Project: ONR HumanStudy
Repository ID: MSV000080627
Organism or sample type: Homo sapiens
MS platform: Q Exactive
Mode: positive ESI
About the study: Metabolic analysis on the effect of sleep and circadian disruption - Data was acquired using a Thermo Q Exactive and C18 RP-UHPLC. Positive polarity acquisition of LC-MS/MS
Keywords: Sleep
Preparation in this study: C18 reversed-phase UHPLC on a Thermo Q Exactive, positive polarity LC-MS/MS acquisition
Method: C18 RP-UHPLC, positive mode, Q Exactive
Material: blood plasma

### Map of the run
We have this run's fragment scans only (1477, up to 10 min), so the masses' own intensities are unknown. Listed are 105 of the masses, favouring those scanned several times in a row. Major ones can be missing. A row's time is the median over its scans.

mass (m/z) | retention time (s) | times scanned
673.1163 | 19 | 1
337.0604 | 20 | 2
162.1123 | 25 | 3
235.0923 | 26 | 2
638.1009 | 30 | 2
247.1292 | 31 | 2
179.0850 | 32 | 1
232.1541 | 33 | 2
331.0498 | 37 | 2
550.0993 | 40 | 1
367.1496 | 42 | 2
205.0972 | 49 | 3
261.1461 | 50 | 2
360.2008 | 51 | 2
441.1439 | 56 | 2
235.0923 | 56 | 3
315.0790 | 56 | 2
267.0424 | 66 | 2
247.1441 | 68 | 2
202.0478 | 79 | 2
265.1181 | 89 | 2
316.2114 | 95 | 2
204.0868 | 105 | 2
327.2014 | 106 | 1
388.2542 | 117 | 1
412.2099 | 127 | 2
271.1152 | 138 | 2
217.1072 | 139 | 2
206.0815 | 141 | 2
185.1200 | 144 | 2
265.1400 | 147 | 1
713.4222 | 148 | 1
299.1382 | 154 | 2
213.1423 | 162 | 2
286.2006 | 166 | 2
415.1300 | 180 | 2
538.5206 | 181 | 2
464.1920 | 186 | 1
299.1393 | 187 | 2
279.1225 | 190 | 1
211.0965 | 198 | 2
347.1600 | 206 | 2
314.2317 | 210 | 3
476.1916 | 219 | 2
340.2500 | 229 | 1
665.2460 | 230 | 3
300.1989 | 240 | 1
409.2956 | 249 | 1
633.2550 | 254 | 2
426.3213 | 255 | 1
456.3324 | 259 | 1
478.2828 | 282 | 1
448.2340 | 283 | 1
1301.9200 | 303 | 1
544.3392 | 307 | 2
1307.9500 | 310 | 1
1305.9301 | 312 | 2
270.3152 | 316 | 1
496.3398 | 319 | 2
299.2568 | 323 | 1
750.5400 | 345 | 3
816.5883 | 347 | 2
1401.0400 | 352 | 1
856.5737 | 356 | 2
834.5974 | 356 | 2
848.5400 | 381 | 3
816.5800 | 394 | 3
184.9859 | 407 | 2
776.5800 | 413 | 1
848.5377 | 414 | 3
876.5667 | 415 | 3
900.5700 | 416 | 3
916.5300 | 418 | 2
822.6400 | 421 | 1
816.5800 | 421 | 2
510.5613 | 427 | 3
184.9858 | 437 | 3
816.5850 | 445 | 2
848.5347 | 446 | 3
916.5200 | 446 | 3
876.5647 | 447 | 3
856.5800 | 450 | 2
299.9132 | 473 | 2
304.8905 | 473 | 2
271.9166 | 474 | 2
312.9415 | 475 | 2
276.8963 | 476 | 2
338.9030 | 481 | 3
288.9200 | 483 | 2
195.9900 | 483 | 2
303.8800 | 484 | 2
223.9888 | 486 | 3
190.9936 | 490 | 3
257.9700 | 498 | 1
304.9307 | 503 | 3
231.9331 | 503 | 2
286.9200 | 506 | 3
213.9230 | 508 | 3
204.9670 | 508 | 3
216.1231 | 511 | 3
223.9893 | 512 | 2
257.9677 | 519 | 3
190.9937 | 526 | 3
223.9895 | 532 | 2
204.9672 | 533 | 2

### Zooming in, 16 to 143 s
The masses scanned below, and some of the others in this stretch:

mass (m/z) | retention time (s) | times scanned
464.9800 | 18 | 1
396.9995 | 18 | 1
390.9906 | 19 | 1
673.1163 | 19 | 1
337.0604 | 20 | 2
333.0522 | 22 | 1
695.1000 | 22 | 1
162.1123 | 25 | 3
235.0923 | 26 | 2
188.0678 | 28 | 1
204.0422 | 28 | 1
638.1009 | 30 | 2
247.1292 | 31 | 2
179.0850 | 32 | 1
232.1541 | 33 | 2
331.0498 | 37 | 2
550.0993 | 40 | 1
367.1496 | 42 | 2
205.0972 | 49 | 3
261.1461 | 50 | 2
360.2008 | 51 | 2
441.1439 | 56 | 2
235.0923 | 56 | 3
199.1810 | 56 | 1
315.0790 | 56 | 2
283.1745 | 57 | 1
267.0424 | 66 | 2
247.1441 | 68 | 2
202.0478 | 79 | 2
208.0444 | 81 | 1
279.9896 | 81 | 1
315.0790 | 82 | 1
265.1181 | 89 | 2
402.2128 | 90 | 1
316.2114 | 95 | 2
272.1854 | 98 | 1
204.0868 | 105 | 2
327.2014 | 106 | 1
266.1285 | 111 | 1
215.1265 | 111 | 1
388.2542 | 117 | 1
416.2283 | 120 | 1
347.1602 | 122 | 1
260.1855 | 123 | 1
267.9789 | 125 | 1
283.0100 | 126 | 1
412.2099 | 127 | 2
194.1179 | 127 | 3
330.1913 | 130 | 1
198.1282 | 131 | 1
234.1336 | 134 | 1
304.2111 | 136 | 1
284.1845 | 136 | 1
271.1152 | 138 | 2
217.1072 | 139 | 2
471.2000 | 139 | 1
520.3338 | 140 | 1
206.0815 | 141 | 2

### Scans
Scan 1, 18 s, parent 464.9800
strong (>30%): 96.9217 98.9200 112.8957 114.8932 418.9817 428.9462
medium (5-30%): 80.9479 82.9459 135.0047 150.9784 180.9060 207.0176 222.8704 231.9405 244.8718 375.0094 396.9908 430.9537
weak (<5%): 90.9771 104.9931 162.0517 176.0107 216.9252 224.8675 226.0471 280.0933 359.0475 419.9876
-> Reads as inorganic or metal-containing ion.

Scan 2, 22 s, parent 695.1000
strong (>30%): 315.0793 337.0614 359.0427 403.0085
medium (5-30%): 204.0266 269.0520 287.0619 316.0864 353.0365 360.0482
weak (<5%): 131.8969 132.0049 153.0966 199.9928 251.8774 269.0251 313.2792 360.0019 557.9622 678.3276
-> Ranked ion formulas (unconfirmed): C34H24NaO15+ 0.10.

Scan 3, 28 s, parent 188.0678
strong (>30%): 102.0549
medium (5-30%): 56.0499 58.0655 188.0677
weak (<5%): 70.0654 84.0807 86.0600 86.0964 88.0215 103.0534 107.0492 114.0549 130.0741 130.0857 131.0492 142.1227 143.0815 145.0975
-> Tentatively Phenylalanine, NC(Cc1ccccc1)C(=O)O (C9H11NO2, [M+Na]+). Another ion of the same compound would help confirm this.
Annotated peaks:
- m/z 56.0499 C3H6N+
- m/z 58.0655 C3H8N+
- m/z 70.0654 C4H8N+
- m/z 102.0549 C4H8NO2+ (C5H3Na lost)
- m/z 107.0492 C7H7O+ (C2H4NNaO lost)
- m/z 188.0677 C9H11NNaO2+ precursor

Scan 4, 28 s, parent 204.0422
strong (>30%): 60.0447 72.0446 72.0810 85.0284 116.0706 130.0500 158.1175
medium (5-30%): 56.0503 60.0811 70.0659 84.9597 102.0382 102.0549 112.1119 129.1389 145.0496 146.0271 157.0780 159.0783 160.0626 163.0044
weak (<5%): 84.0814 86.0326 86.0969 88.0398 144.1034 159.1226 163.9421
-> Appears at about the same time as scan 3, and together they fit one molecule, C9H11NO2, as [M+Na]+ there and [M+K]+ here. Going by this scan only: Small ions: 130.0500 C5H8NO3+, 116.0706 C5H10NO2+, 102.0549 C4H8NO2+, 85.0284 C4H5O2+, 72.0810 C4H10N+, 72.0446 C3H6NO+, 70.0659 C4H8N+, 60.0811 C3H10N+, 60.0447 C2H6NO+, 56.0503 C3H6N+. Commonly read as 85.0284 (the acylcarnitine marker), though other structures fit.

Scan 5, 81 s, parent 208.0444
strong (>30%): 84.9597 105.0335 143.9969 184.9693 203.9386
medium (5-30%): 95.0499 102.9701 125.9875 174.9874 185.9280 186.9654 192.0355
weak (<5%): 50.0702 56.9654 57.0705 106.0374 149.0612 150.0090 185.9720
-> Reads as inorganic or metal-containing ion.

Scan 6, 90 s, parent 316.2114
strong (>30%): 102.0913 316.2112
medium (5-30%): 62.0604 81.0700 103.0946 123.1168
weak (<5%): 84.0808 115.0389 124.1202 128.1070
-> C16H30NO5+; most likely C16H29NO5 as [M+H]+. No structure assigned. Likely class: Fatty Acyls.
Annotated peaks:
- m/z 62.0604 C2H8NO+
- m/z 81.0700 C6H9+
- m/z 102.0913 C5H12NO+
- m/z 123.1168 C9H15+
- m/z 316.2112 C16H30NO5+ precursor
Candidates for C16H29NO5 [M+H]+, with the chance of each:
- COC(=O)CCC(=O)OCCN1C(C)(C)CC(O)CC1(C)C, p=0.11
- CC1(C)CC(OC(=O)CCCC(=O)O)CC(C)(C)N1CCO (in silico), p=0.03
- COC(=O)CCC(=O)OC1CC(C)(C)N(CCO)C(C)(C)C1 (in silico), p=0.03
- something else, p=0.83

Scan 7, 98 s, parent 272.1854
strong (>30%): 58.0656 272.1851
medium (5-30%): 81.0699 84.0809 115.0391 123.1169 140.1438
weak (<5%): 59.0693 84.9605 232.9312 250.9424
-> C14H26NO4+; most likely C14H25NO4 as [M+H]+. No structure assigned.
Annotated peaks:
- m/z 58.0656 C3H8N+
- m/z 81.0699 C6H9+
- m/z 84.0809 C5H10N+
- m/z 115.0391 C5H7O3+
- m/z 123.1169 C9H15+
- m/z 140.1438 C9H18N+
- m/z 272.1851 C14H26NO4+ precursor
Candidates for C14H25NO4 [M+H]+, with the chance of each:
- COC(=O)CCC(=O)OC1CC(C)(C)NC(C)(C)C1, p=0.25
- CC1(C)CC(OC(=O)CCCC(=O)O)CC(C)(C)N1, p=0.23
- CC(CC(=O)OC1CC(C)(C)NC(C)(C)C1)C(=O)O, p=0.04
- something else, p=0.48

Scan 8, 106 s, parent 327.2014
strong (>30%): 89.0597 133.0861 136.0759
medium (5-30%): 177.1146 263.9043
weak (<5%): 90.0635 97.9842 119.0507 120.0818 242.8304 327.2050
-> Best structure, with high confidence: heptaethylene glycol, OCCOCCOCCOCCOCCOCCOCCO (C14H30O8, [M+H]+).
Annotated peaks:
- m/z 89.0597 C4H9O2+
- m/z 133.0861 C6H13O3+
- m/z 327.2050 C14H31O8+ precursor
Candidates for C14H30O8 [M+H]+, with the chance of each:
- heptaethylene glycol, OCCOCCOCCOCCOCCOCCOCCO, p=0.94
- something else, p=0.06

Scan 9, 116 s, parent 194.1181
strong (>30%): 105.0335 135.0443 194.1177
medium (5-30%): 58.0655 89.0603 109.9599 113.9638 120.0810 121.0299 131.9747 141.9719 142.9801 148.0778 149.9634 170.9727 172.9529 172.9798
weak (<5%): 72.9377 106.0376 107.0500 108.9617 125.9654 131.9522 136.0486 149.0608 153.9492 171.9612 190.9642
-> Composition C11H16NO2+; not identified further.
Annotated peaks:
- m/z 58.0655 C3H8N+
- m/z 105.0335 C7H5O+ (C4H11NO lost)
- m/z 107.0500 C7H7O+ (C4H9NO lost)
- m/z 120.0810 C8H10N+ (C3H6O2 lost)
- m/z 135.0443 C8H7O2+ (C3H9N lost)
- m/z 194.1177 C11H16NO2+ precursor

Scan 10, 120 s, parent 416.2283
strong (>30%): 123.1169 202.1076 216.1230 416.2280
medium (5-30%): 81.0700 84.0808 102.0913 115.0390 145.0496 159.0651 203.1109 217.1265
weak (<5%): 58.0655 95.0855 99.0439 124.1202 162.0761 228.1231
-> C20H34NO8+; most likely C20H33NO8 as [M+H]+. No structure assigned.
Annotated peaks:
- m/z 81.0700 C6H9+
- m/z 84.0808 C5H10N+
- m/z 102.0913 C5H12NO+
- m/z 115.0390 C5H7O3+
- m/z 123.1169 C9H15+
- m/z 145.0496 C6H9O4+
- m/z 159.0651 C7H11O4+
- m/z 162.0761 C6H12NO4+
- m/z 202.1076 C9H16NO4+
- m/z 216.1230 C10H18NO4+
- m/z 416.2280 C20H34NO8+ precursor

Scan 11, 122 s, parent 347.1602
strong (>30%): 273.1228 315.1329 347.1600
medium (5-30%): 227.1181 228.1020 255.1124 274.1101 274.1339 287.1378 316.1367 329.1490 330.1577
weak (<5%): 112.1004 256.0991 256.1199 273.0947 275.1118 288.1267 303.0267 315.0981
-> Composition C18H23N2O5+; not identified further.
Annotated peaks:
- m/z 227.1181 C14H15N2O+
- m/z 228.1020 C14H14NO2+
- m/z 255.1124 C15H15N2O2+ (C3H8O3 lost)
- m/z 273.1228 C15H17N2O3+ (C3H6O2 lost)
- m/z 274.1101 C18H14N2O+•
- m/z 287.1378 C16H19N2O3+ (C2H4O2 lost)
- m/z 315.1329 C17H19N2O4+ (CH4O lost)
- m/z 329.1490 C18H21N2O4+ (H2O lost)
- m/z 347.1600 C18H23N2O5+ precursor

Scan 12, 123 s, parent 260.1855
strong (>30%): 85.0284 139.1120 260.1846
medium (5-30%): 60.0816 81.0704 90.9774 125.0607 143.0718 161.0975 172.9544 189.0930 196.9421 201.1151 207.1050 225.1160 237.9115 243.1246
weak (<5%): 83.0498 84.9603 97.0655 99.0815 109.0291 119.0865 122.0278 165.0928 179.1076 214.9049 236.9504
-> Composition C13H26NO4+; not identified further.
Annotated peaks:
- m/z 60.0816 C3H10N+
- m/z 81.0704 C6H9+
- m/z 83.0498 C5H7O+
- m/z 85.0284 C4H5O2+
- m/z 97.0655 C6H9O+
- m/z 119.0865 C9H11+
- m/z 125.0607 C7H9O2+
- m/z 139.1120 C9H15O+
- m/z 260.1846 C13H26NO4+ precursor

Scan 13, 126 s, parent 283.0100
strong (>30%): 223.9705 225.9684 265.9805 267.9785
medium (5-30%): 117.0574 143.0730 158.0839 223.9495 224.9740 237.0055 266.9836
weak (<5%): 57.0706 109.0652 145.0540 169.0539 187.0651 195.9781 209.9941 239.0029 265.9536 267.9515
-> C11H12BrN2O2+; most likely C11H11BrN2O2 as [M+H]+. No structure assigned.
Annotated peaks:
- m/z 117.0574 C8H7N+•
- m/z 143.0730 C10H9N+•
- m/z 223.9705 C9H7BrNO+ (C2H5NO lost)
- m/z 265.9805 C11H9BrNO2+ (NH3 lost)
Candidates for C11H11BrN2O2 [M+H]+, with the chance of each:
- 5-Bromo-tryptophan, NC(Cc1c[nH]c2ccc(Br)cc12)C(=O)O, p=0.22
- 2-amino-3-(6-bromo-1H-indol-3-yl)propanoic acid, NC(Cc1c[nH]c2cc(Br)ccc12)C(=O)O, p=0.21
- something else, p=0.57

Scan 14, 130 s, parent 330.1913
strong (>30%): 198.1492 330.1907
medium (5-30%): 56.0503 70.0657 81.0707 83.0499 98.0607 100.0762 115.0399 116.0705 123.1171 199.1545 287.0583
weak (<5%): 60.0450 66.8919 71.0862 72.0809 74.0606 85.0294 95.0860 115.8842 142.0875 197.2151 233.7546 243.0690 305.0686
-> Composition C16H28NO6+; not identified further.
Annotated peaks:
- m/z 56.0503 C3H6N+
- m/z 60.0450 C2H6NO+
- m/z 70.0657 C4H8N+
- m/z 71.0862 C5H11+
- m/z 72.0809 C4H10N+
- m/z 74.0606 C3H8NO+
- m/z 81.0707 C6H9+
- m/z 83.0499 C5H7O+
- m/z 85.0294 C4H5O2+
- m/z 95.0860 C7H11+
- m/z 98.0607 C5H8NO+
- m/z 100.0762 C5H10NO+
- m/z 115.0399 C5H7O3+
- m/z 116.0705 C5H10NO2+
- m/z 123.1171 C9H15+
- m/z 198.1492 C11H20NO2+
- m/z 330.1907 C16H28NO6+ precursor

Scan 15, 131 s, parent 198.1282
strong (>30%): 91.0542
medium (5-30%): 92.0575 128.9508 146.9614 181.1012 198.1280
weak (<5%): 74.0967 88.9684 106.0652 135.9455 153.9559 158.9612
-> Composition C14H16N+; not identified further.
Annotated peaks:
- m/z 91.0542 C7H7+
- m/z 181.1012 C14H13+ (NH3 lost)
- m/z 198.1280 C14H16N+ precursor

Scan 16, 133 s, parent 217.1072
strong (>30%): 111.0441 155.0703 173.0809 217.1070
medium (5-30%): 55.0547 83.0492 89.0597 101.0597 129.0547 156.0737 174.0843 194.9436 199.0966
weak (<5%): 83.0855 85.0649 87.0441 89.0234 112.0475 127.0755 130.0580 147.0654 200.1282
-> Composition C10H17O5+; not identified further.
Annotated peaks:
- m/z 55.0547 C4H7+
- m/z 83.0492 C5H7O+
- m/z 89.0597 C4H9O2+
- m/z 101.0597 C5H9O2+
- m/z 111.0441 C6H7O2+
- m/z 127.0755 C7H11O2+ (C3H6O3 lost)
- m/z 129.0547 C6H9O3+ (C4H8O2 lost)
- m/z 155.0703 C8H11O3+ (C2H6O2 lost)
- m/z 173.0809 C8H13O4+ (C2H4O lost)
- m/z 199.0966 C10H15O4+ (H2O lost)
- m/z 217.1070 C10H17O5+ precursor

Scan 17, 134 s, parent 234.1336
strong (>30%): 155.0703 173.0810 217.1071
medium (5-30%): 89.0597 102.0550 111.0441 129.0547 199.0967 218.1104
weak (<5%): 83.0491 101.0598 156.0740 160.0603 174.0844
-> Composition C10H20NO5+; not identified further.
Annotated peaks:
- m/z 89.0597 C4H9O2+
- m/z 101.0598 C5H9O2+
- m/z 111.0441 C6H7O2+
- m/z 129.0547 C6H9O3+
- m/z 155.0703 C8H11O3+
- m/z 173.0810 C8H13O4+ (C2H7NO lost)
- m/z 199.0967 C10H15O4+ (H2O + NH3 lost)
- m/z 217.1071 C10H17O5+ (NH3 lost)

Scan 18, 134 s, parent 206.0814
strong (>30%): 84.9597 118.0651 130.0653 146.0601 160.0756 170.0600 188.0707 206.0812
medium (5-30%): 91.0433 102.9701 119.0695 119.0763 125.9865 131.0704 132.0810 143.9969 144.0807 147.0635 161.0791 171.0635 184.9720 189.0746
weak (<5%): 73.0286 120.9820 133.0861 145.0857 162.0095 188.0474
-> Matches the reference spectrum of Indolelactic acid. Formula C11H11NO3, ion [M+H]+, structure O=C(O)C(O)Cc1c[nH]c2ccccc12. Isomers are not excluded.
Annotated peaks:
- m/z 118.0651 C8H8N+ (C3H4O3 lost)
- m/z 130.0653 C9H8N+ indolylmethyl (quinolinium)
- m/z 132.0810 C9H10N+ (C2H2O3 lost)
- m/z 144.0807 C10H10N+ (CH2O3 lost)
- m/z 146.0601 C9H8NO+ (C2H4O2 lost)
- m/z 160.0756 C10H10NO+ (CH2O2 lost)
- m/z 170.0600 C11H8NO+ (2 H2O lost)
- m/z 188.0707 C11H10NO2+ (H2O lost)
- m/z 206.0812 C11H12NO3+ precursor

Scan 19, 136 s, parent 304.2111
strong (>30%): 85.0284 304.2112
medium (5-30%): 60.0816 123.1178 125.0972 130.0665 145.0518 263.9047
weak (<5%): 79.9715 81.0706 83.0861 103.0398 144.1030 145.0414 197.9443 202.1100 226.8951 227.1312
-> Lipid: CAR 8:0;O (C15H29NO5, [M+H]+).
Annotated peaks:
- m/z 60.0816 C3H10N+
- m/z 81.0706 C6H9+
- m/z 85.0284 C4H5O2+
- m/z 123.1178 C9H15+
- m/z 304.2112 C15H30NO5+ precursor

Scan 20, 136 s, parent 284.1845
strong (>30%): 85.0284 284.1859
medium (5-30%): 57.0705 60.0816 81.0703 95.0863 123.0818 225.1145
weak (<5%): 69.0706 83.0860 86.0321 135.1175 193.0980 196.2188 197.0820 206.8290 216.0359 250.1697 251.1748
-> Composition C15H26NO4+; not identified further.
Annotated peaks:
- m/z 57.0705 C4H9+
- m/z 60.0816 C3H10N+
- m/z 81.0703 C6H9+
- m/z 83.0860 C6H11+
- m/z 85.0284 C4H5O2+
- m/z 95.0863 C7H11+
- m/z 135.1175 C10H15+
- m/z 284.1859 C15H26NO4+ precursor

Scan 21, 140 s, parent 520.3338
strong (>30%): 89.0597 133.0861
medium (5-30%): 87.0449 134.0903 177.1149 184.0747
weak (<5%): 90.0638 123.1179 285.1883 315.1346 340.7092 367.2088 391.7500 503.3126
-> [M+NH4]+ of undecaethylene glycol (C22H46O12); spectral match. OCCOCCOCCOCCOCCOCCOCCOCCOCCOCCOCCO A positional isomer or stereoisomer could give the same spectrum.
Annotated peaks:
- m/z 87.0449 C4H7O2+
- m/z 89.0597 C4H9O2+
- m/z 133.0861 C6H13O3+
- m/z 177.1149 C11H15NO+•

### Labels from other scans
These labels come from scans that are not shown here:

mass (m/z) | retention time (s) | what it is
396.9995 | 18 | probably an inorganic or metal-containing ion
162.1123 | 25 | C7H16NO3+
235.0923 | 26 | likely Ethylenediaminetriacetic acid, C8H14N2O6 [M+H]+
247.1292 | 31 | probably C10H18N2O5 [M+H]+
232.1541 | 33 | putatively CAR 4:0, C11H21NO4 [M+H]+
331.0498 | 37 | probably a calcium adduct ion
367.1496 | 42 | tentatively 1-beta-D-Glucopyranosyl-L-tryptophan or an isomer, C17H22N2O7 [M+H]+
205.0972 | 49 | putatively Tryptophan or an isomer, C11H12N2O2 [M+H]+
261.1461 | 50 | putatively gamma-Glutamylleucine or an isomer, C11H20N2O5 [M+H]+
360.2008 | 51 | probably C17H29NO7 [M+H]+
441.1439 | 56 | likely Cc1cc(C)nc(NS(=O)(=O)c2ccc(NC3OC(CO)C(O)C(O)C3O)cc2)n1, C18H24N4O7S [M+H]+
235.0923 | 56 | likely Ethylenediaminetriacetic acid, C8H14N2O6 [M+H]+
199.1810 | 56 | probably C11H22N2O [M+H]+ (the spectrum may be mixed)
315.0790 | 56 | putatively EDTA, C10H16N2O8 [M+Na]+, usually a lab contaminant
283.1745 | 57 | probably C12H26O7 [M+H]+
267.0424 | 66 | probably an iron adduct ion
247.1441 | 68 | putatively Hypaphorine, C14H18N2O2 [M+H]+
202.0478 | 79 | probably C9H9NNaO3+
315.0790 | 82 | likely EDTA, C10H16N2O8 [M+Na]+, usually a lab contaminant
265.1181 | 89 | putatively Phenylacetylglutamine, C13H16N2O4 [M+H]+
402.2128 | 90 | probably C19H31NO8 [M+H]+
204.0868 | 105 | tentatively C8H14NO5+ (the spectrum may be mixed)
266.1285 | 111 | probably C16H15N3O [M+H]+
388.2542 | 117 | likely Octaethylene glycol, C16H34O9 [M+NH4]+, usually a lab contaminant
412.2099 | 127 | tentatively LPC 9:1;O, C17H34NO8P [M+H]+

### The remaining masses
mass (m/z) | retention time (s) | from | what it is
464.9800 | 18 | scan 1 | probably an inorganic or metal-containing ion
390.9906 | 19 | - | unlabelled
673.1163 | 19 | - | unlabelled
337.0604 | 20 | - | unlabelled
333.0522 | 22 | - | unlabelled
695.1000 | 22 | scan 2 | unlabelled
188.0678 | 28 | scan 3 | tentatively Phenylalanine, C9H11NO2 [M+Na]+
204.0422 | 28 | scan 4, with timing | probably [M+K]+ of the molecule that gives 188.0678 (tentatively Phenylalanine)
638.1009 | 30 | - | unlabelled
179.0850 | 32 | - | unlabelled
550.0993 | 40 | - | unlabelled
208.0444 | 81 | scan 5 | probably an inorganic or metal-containing ion
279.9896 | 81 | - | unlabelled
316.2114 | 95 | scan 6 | probably C16H29NO5 [M+H]+
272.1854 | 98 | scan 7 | probably C14H25NO4 [M+H]+
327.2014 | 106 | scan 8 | heptaethylene glycol, C14H30O8 [M+H]+, usually a lab contaminant
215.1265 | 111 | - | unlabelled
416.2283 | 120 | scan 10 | probably C20H33NO8 [M+H]+
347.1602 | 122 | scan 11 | C18H23N2O5+
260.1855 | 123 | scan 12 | C13H26NO4+
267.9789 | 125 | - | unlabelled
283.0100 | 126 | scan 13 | probably C11H11BrN2O2 [M+H]+
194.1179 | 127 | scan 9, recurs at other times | C11H16NO2+ (perhaps background, or a peak's tail)
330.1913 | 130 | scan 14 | C16H28NO6+
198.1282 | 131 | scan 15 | C14H16N+
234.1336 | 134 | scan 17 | C10H20NO5+
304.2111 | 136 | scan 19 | CAR 8:0;O, C15H29NO5 [M+H]+
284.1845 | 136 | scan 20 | C15H26NO4+
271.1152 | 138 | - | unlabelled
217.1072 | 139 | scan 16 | C10H17O5+
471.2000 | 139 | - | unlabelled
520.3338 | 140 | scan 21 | putatively undecaethylene glycol, C22H46O12 [M+NH4]+, usually a lab contaminant
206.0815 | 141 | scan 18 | putatively Indolelactic acid, C11H11NO3 [M+H]+

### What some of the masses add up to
- At 28 s, 2 masses probably come from one molecule, tentatively Phenylalanine (C9H11NO2): 188.0678 [M+Na]+ and 204.0422 [M+K]+.